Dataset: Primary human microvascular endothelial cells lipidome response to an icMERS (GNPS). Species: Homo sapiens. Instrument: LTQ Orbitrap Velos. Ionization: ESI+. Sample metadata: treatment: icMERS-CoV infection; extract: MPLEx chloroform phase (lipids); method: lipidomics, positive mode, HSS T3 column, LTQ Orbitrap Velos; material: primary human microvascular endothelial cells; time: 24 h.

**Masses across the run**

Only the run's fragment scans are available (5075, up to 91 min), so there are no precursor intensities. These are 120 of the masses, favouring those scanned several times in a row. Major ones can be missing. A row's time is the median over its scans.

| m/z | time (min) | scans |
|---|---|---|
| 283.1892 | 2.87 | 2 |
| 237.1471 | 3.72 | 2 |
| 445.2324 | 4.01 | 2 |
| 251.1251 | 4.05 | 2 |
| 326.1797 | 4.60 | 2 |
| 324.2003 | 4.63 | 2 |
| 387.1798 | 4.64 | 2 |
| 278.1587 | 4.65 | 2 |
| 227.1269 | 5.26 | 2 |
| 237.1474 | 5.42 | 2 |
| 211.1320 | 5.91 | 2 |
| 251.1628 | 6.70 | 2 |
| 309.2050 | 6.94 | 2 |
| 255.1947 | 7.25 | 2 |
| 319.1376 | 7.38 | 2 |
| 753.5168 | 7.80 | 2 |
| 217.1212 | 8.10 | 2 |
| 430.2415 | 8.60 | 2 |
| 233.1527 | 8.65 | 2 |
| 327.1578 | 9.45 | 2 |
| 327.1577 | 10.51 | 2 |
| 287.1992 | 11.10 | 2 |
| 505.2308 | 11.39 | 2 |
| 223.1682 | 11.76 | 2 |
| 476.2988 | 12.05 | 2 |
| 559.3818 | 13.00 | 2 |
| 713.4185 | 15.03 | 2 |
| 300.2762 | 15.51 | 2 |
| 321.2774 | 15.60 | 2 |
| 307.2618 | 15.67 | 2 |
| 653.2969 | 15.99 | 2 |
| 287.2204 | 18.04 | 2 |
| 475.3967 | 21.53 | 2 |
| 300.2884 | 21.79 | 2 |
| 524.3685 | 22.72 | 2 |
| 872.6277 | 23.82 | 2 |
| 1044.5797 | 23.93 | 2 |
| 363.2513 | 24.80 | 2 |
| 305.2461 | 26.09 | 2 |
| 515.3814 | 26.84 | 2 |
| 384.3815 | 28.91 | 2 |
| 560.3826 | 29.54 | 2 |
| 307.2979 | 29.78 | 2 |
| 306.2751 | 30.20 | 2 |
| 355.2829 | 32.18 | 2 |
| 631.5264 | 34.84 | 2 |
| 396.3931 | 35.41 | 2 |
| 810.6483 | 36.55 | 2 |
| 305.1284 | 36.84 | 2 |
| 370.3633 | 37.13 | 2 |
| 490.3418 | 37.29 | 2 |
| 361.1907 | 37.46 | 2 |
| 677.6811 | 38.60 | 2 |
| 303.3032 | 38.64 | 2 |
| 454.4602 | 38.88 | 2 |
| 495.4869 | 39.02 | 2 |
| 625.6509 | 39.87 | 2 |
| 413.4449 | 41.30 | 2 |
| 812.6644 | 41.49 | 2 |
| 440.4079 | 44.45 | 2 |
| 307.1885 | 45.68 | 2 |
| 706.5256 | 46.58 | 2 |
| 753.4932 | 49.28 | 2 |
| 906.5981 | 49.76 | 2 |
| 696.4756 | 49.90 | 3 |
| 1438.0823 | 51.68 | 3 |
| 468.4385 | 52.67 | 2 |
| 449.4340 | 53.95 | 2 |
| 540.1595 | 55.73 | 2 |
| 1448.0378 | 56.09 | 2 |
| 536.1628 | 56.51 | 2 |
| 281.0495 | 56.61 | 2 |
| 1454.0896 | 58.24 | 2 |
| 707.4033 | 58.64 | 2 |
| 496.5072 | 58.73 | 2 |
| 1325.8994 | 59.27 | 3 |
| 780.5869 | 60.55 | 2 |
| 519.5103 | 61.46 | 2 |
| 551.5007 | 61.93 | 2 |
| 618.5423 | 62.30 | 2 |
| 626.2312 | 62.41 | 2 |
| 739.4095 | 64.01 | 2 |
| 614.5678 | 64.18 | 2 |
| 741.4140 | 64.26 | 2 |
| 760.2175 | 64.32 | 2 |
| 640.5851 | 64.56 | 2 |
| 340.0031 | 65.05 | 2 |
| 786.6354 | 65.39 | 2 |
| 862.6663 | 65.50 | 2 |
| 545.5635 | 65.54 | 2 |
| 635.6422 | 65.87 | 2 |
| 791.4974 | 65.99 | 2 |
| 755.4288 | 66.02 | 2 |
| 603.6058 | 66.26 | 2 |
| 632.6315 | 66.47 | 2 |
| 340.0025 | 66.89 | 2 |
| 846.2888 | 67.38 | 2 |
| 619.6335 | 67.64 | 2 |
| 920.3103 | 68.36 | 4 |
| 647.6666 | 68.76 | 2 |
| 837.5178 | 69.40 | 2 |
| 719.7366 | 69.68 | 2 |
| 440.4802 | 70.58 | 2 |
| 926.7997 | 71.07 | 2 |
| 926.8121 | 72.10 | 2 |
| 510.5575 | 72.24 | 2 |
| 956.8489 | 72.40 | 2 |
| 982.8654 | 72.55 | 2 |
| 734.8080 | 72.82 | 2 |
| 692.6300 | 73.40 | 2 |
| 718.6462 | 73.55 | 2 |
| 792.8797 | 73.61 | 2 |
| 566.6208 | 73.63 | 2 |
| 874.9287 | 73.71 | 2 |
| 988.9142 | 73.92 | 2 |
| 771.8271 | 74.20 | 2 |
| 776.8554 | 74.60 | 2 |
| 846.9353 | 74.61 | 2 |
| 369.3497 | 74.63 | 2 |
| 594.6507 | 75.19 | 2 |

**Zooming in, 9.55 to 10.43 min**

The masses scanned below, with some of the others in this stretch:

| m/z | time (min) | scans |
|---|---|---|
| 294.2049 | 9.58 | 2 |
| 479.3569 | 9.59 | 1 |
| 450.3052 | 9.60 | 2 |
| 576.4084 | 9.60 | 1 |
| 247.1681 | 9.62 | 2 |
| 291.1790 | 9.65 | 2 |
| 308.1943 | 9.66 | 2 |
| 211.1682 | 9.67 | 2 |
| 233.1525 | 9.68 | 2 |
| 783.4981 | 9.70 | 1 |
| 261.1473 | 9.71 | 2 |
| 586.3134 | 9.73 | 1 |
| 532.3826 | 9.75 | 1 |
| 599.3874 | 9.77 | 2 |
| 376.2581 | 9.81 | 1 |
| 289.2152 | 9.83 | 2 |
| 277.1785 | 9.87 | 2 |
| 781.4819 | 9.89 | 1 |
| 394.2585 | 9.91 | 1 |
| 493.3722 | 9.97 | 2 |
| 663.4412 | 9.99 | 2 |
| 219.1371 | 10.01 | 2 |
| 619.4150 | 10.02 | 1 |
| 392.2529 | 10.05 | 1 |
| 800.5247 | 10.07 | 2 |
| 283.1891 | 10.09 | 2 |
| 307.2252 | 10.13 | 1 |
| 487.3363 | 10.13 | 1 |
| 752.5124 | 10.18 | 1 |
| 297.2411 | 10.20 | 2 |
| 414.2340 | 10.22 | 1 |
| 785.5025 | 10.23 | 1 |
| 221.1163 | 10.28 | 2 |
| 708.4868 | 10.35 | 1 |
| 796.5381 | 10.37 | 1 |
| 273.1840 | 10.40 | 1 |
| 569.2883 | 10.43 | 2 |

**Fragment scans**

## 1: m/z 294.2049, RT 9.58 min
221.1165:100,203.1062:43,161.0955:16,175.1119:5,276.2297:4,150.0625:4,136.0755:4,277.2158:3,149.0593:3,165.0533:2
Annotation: Assigned ions: 221.1165 C13H17O3+, 175.1119 C12H15O+, 161.0955 C11H13O+. Composition C17H28NO3+; not identified further.

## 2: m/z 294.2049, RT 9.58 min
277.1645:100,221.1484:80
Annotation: Best ion formula, uncertain: C17H28NO3+. Much of the strong signal is not assigned to this ion.

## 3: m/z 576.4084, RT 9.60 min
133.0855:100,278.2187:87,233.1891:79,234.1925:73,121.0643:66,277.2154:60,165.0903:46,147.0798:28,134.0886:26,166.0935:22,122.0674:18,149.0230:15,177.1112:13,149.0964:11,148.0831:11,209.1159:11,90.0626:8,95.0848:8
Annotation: [M+NH4]+ of C30H54O9; a weak lead is Anapoe-X-114, CC(C)(C)CC(C)(C)c1ccc(OCCOCCOCCOCCOCCOCCOCCOCCO)cc1 or something close to it.
Structure candidates for C30H54O9 [M+NH4]+, most likely first: 0.28 Anapoe-X-114, CC(C)(C)CC(C)(C)c1ccc(OCCOCCOCCOCCOCCOCCOCCOCCO)cc1 | 0.08 CCCCCCCCc1ccc(OCCOCCOCCOCCOCCOCCOCCOCCO)cc1 | 0.64 something else

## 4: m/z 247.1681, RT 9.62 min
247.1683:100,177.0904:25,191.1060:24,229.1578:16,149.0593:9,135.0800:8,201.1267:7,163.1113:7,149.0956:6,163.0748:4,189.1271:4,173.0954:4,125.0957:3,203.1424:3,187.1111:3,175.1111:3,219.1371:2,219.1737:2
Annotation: Assigned product ions: 229.1578 C16H21O+, 191.1060 C12H15O2+, 177.0904 C11H13O2+. Composition C16H23O2+; not identified further.

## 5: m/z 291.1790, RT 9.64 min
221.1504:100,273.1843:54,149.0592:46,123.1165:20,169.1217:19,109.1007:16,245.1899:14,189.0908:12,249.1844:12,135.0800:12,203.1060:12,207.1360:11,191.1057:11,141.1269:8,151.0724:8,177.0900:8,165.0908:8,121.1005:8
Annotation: Low-mass fragments fit 169.1217 C10H17O2+, 141.1269 C9H17O+, 135.0800 C9H11O+, 123.1165 C9H15+, 109.1007 C8H13+.

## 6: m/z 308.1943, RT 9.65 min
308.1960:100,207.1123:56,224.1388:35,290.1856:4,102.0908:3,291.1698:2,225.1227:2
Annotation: Fragment formulas: 290.1856 C16H24N3O2+, 224.1388 C11H18N3O2+, 207.1123 C11H15N2O2+, 102.0908 C5H12NO+. Composition C16H26N3O3+; not identified further.

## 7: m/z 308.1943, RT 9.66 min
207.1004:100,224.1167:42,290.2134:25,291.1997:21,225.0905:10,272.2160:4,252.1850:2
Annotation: Ion C16H26N3O3+, likely [M+H]+ of C16H25N3O3; structure open. A better scan would help confirm this.

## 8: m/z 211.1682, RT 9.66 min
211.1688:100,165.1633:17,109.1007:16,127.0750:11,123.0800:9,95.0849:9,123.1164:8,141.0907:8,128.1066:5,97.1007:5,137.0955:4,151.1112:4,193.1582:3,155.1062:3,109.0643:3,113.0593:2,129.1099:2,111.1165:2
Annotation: Peaks explained: 165.1633 C12H21+, 109.1007 C8H13+. Ion C13H23O2+, likely [M+H]+ of C13H22O2; structure open.
Structure candidates for C13H22O2 [M+H]+, most likely first: 0.17 2-heptyl-3,4-dimethyl-2H-furan-5-one, CCCCCCCC1OC(=O)C(C)=C1C | 0.04 5-methyl-3-(5-methylheptyl)furan-2(5H)-one, CCC(C)CCCCC1=CC(C)OC1=O | 0.03 3-nonylideneoxolan-2-one, CCCCCCCCC=C1CCOC1=O | 0.76 something else

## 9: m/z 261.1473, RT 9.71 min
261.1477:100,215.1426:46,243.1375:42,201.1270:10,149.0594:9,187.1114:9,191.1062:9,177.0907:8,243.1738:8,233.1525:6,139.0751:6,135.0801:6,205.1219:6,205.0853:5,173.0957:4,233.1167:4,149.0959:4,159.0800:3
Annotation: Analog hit: parthenolide | C=C1C(=O)OC2C1CCC(C)=CCCC1(C)OC21 | [M+H-H2O]+ | delta +30.0106 | +CH2O. That gives C16H21O3+. The formula is firmer than the structure.

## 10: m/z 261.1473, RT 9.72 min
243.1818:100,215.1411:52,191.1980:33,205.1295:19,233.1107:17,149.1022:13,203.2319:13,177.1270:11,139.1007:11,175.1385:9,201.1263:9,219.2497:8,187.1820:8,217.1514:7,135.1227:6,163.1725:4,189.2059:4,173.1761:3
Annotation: Precursor loses CH2O2 to 215.1411. Composition C16H21O3+; not identified further. A better scan would help confirm this. Much of the strong signal is not assigned to this ion.

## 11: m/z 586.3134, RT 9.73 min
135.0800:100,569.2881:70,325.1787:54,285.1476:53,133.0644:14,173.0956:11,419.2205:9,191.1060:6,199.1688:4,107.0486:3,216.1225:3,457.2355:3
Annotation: Fragments: 569.2881 C36H41O6+, 135.0800 C9H11O+. Composition C36H44NO6+; not identified further. Likely class: Benzene and substituted derivatives.

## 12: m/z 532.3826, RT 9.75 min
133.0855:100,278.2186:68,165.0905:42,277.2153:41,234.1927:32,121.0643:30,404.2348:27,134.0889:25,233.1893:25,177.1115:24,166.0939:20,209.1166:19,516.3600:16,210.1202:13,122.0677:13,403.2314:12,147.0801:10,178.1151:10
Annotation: Assigned ions: 277.2153 C18H29O2+, 165.0905 C10H13O2+. [M+NH4]+ of C28H50O8; a weak lead is CC(C)(C)CC(C)(C)c1ccc(OCCOCCOCCOCCOCCOCCOCCO)cc1 or something close to it. Likely class: Benzene and substituted derivatives.
Structure candidates for C28H50O8 [M+NH4]+, most likely first: 0.42 CC(C)(C)CC(C)(C)c1ccc(OCCOCCOCCOCCOCCOCCOCCO)cc1 | 0.03 CCCCCC(C)(C)c1ccc(OCCOCCOCCOCCOCCOCCOCCO)cc1 | 0.55 something else

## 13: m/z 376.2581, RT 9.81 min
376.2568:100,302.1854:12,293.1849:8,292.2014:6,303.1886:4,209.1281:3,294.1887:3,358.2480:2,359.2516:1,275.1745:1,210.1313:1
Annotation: Precursor loses H2O to 358.2480. Peaks explained: 302.1854 C17H24N3O2+, 293.1849 C16H25N2O3+, 292.2014 C16H26N3O2+. [M+H]+ of C21H33N3O3; a weak lead is CC(C)(C)C(=O)Nc1cc(NC(=O)C(C)(C)C)cc(NC(=O)C(C)(C)C)c1 or something close to it.
Structure candidates for C21H33N3O3 [M+H]+, most likely first: 0.44 CC(C)(C)C(=O)Nc1cc(NC(=O)C(C)(C)C)cc(NC(=O)C(C)(C)C)c1 | 0.56 something else

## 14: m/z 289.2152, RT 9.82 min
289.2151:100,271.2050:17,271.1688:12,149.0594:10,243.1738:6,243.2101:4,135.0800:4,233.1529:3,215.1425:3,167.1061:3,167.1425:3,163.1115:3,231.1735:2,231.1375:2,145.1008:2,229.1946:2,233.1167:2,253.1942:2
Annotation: Fragments: 271.2050 C19H27O+, 243.2101 C18H27+, 243.1738 C17H23O+, 233.1529 C15H21O2+, 149.0594 C9H9O2+, 135.0800 C9H11O+. Composition C19H29O2+; not identified further.

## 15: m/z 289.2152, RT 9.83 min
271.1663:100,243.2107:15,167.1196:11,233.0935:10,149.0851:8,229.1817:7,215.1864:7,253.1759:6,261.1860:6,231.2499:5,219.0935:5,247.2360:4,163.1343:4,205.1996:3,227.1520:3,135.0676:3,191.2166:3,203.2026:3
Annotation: Precursor loses CH2O2 to 243.2107. Composition C19H29O2+; not identified further. A better scan would help confirm this. Much of the strong signal is not assigned to this ion.

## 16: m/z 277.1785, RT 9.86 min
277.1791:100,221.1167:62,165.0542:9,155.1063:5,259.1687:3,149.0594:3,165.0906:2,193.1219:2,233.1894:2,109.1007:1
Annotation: Fragments: 221.1167 C13H17O3+, 165.0542 C9H9O3+. Composition C17H25O3+; not identified further.

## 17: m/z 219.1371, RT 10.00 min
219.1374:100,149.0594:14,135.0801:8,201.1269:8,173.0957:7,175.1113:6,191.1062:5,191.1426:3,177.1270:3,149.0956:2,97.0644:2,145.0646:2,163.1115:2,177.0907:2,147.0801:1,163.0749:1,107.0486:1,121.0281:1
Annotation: Assigned ions: 201.1269 C14H17O+, 149.0594 C9H9O2+, 135.0801 C9H11O+. Composition C14H19O2+; not identified further.

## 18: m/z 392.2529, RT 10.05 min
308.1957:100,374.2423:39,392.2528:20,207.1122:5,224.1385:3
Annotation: Fragments: 374.2423 C21H32N3O3+, 308.1957 C16H26N3O3+, 207.1122 C11H15N2O2+. Ion C21H34N3O4+, likely [M+H]+ of C21H33N3O4; structure open.
Structure candidates for C21H33N3O4 [M+H]+, most likely first: 0.04 CC(C)(C)C(=O)Nc1cc(NC(=O)C(C)(C)C)c(O)c(NC(=O)C(C)(C)C)c1 (in silico) | 0.04 CC(C)CC(=O)Nc1cc(NC(=O)CC(C)C)c(O)c(NC(=O)CC(C)C)c1 (in silico) | 0.03 CCCCC(=O)Nc1cc(NC(=O)CCCC)c(O)c(NC(=O)CCCC)c1 (in silico) | 0.89 something else

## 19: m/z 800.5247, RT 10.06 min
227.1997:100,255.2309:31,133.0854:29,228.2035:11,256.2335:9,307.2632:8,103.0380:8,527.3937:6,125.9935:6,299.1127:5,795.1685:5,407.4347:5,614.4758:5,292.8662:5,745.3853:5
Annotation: Ion C42H70N7O8+, likely [2M+NH4]+ of C21H33N3O4; structure open. Likely class: Benzene and substituted derivatives. Another ion of the same compound would help confirm this.

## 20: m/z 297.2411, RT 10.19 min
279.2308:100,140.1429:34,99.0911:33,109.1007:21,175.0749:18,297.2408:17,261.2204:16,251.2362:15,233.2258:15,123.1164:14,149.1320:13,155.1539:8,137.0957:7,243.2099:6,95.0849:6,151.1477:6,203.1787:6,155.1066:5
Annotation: Fragments: 279.2308 C18H31O2+, 261.2204 C18H29O+, 109.1007 C8H13+. Composition C18H33O3+; not identified further.

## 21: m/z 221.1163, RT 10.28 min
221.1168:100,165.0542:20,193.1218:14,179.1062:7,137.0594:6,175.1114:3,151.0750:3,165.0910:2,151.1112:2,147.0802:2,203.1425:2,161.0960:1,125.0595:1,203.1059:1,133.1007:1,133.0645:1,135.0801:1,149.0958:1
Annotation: Assigned product ions: 193.1218 C12H17O2+, 179.1062 C11H15O2+, 165.0542 C9H9O3+, 137.0594 C8H9O2+. Composition C13H17O3+; not identified further.

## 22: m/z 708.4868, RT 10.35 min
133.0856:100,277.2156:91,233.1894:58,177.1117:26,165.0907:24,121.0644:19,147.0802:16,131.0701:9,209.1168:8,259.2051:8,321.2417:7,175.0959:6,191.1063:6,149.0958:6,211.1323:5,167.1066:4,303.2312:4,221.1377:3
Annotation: Peaks explained: 277.2156 C18H29O2+, 233.1894 C16H25O+, 177.1117 C8H17O4+, 133.0856 C6H13O3+. Ion C36H70NO12+, likely [M+NH4]+ of C36H66O12; structure open.
Structure candidates for C36H66O12 [M+NH4]+, most likely first: 0.44 Octoxynol-11, CC(C)(C)CC(C)(C)c1ccc(OCCOCCOCCOCCOCCOCCOCCOCCOCCOCCOCCO)cc1 | 0.20 CCCCCCCCc1ccc(OCCOCCOCCOCCOCCOCCOCCOCCOCCOCCOCCO)cc1 | 0.36 something else

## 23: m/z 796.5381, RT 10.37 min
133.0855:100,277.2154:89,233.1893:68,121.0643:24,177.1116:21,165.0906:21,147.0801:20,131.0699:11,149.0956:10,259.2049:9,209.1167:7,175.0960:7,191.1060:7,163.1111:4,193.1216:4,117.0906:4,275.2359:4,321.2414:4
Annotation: Assigned product ions: 277.2154 C18H29O2+, 233.1893 C16H25O+, 133.0855 C6H13O3+, 121.0643 C8H9O+. Ion C40H78NO14+, likely [M+NH4]+ of C40H74O14; structure open.
Structure candidates for C40H74O14 [M+NH4]+, most likely first: 0.46 Triton X-100.13, CC(C)(C)CC(C)(C)c1ccc(OCCOCCOCCOCCOCCOCCOCCOCCOCCOCCOCCOCCOCCO)cc1 | 0.13 CCCCCCCCc1ccc(OCCOCCOCCOCCOCCOCCOCCOCCOCCOCCOCCOCCOCCO)cc1 | 0.41 something else

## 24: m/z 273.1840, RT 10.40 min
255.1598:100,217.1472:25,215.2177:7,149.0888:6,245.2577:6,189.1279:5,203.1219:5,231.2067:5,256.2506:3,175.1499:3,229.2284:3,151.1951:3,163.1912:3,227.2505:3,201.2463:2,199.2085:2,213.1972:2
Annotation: Composition C18H25O2+; not identified further. A better scan would help confirm this. Much of the strong signal is not assigned to this ion.

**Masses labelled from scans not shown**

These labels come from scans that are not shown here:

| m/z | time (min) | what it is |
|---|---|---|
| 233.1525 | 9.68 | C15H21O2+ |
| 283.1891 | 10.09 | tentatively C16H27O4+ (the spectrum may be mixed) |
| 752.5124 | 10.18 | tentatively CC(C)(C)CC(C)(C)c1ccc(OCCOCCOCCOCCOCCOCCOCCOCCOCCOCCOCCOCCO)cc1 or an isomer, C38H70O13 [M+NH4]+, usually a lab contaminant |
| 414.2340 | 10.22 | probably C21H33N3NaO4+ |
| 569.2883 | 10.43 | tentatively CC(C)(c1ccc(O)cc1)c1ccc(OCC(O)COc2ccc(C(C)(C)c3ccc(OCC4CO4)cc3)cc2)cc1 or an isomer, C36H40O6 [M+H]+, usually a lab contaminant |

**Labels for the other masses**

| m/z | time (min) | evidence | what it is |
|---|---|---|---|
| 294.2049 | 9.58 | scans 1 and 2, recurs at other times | C17H28NO3+ (perhaps background, or a peak's tail) |
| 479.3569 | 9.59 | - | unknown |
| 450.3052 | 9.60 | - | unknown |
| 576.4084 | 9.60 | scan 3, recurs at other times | tentatively Anapoe-X-114 or an isomer, C30H54O9 [M+NH4]+, usually a lab contaminant (perhaps background, or a peak's tail) |
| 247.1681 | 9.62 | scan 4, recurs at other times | C16H23O2+ (perhaps background, or a peak's tail) |
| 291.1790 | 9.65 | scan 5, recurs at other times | unknown (perhaps background, or a peak's tail) |
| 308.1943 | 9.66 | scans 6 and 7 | probably C16H25N3O3 [M+H]+ |
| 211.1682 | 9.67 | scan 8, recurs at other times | probably C13H22O2 [M+H]+ (perhaps background, or a peak's tail) |
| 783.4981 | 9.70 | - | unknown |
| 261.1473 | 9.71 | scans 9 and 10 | C16H21O3+ |
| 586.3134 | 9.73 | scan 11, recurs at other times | C36H44NO6+ (perhaps background, or a peak's tail) |
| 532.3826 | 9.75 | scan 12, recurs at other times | tentatively CC(C)(C)CC(C)(C)c1ccc(OCCOCCOCCOCCOCCOCCOCCO)cc1 or an isomer, C28H50O8 [M+NH4]+, usually a lab contaminant (perhaps background, or a peak's tail) |
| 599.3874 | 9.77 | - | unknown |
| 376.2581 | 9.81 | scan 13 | tentatively CC(C)(C)C(=O)Nc1cc(NC(=O)C(C)(C)C)cc(NC(=O)C(C)(C)C)c1 or an isomer, C21H33N3O3 [M+H]+, usually a lab contaminant |
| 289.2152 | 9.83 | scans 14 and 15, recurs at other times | C19H29O2+ (perhaps background, or a peak's tail) |
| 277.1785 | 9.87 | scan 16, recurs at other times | C17H25O3+ (perhaps background, or a peak's tail) |
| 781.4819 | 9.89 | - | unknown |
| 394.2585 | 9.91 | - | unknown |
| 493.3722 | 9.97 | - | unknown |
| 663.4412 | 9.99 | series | likely an ethoxylated polymer, one of a series with steps of C2H4O |
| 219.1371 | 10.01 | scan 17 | C14H19O2+ |
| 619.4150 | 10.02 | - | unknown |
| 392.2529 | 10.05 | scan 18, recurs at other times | probably C21H33N3O4 [M+H]+ (perhaps background, or a peak's tail) |
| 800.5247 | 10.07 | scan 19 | probably C21H33N3O4 [2M+NH4]+ |
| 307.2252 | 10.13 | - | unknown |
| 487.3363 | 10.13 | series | likely an ethoxylated polymer, one of a series with steps of C2H4O |
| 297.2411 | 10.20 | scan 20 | C18H33O3+ |
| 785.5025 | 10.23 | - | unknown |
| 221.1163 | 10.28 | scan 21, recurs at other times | C13H17O3+ (perhaps background, or a peak's tail) |
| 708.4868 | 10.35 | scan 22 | probably C36H66O12 [M+NH4]+ |
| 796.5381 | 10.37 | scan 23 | probably C40H74O14 [M+NH4]+ |
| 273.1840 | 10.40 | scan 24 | probably C18H25O2+ (the spectrum may be mixed) |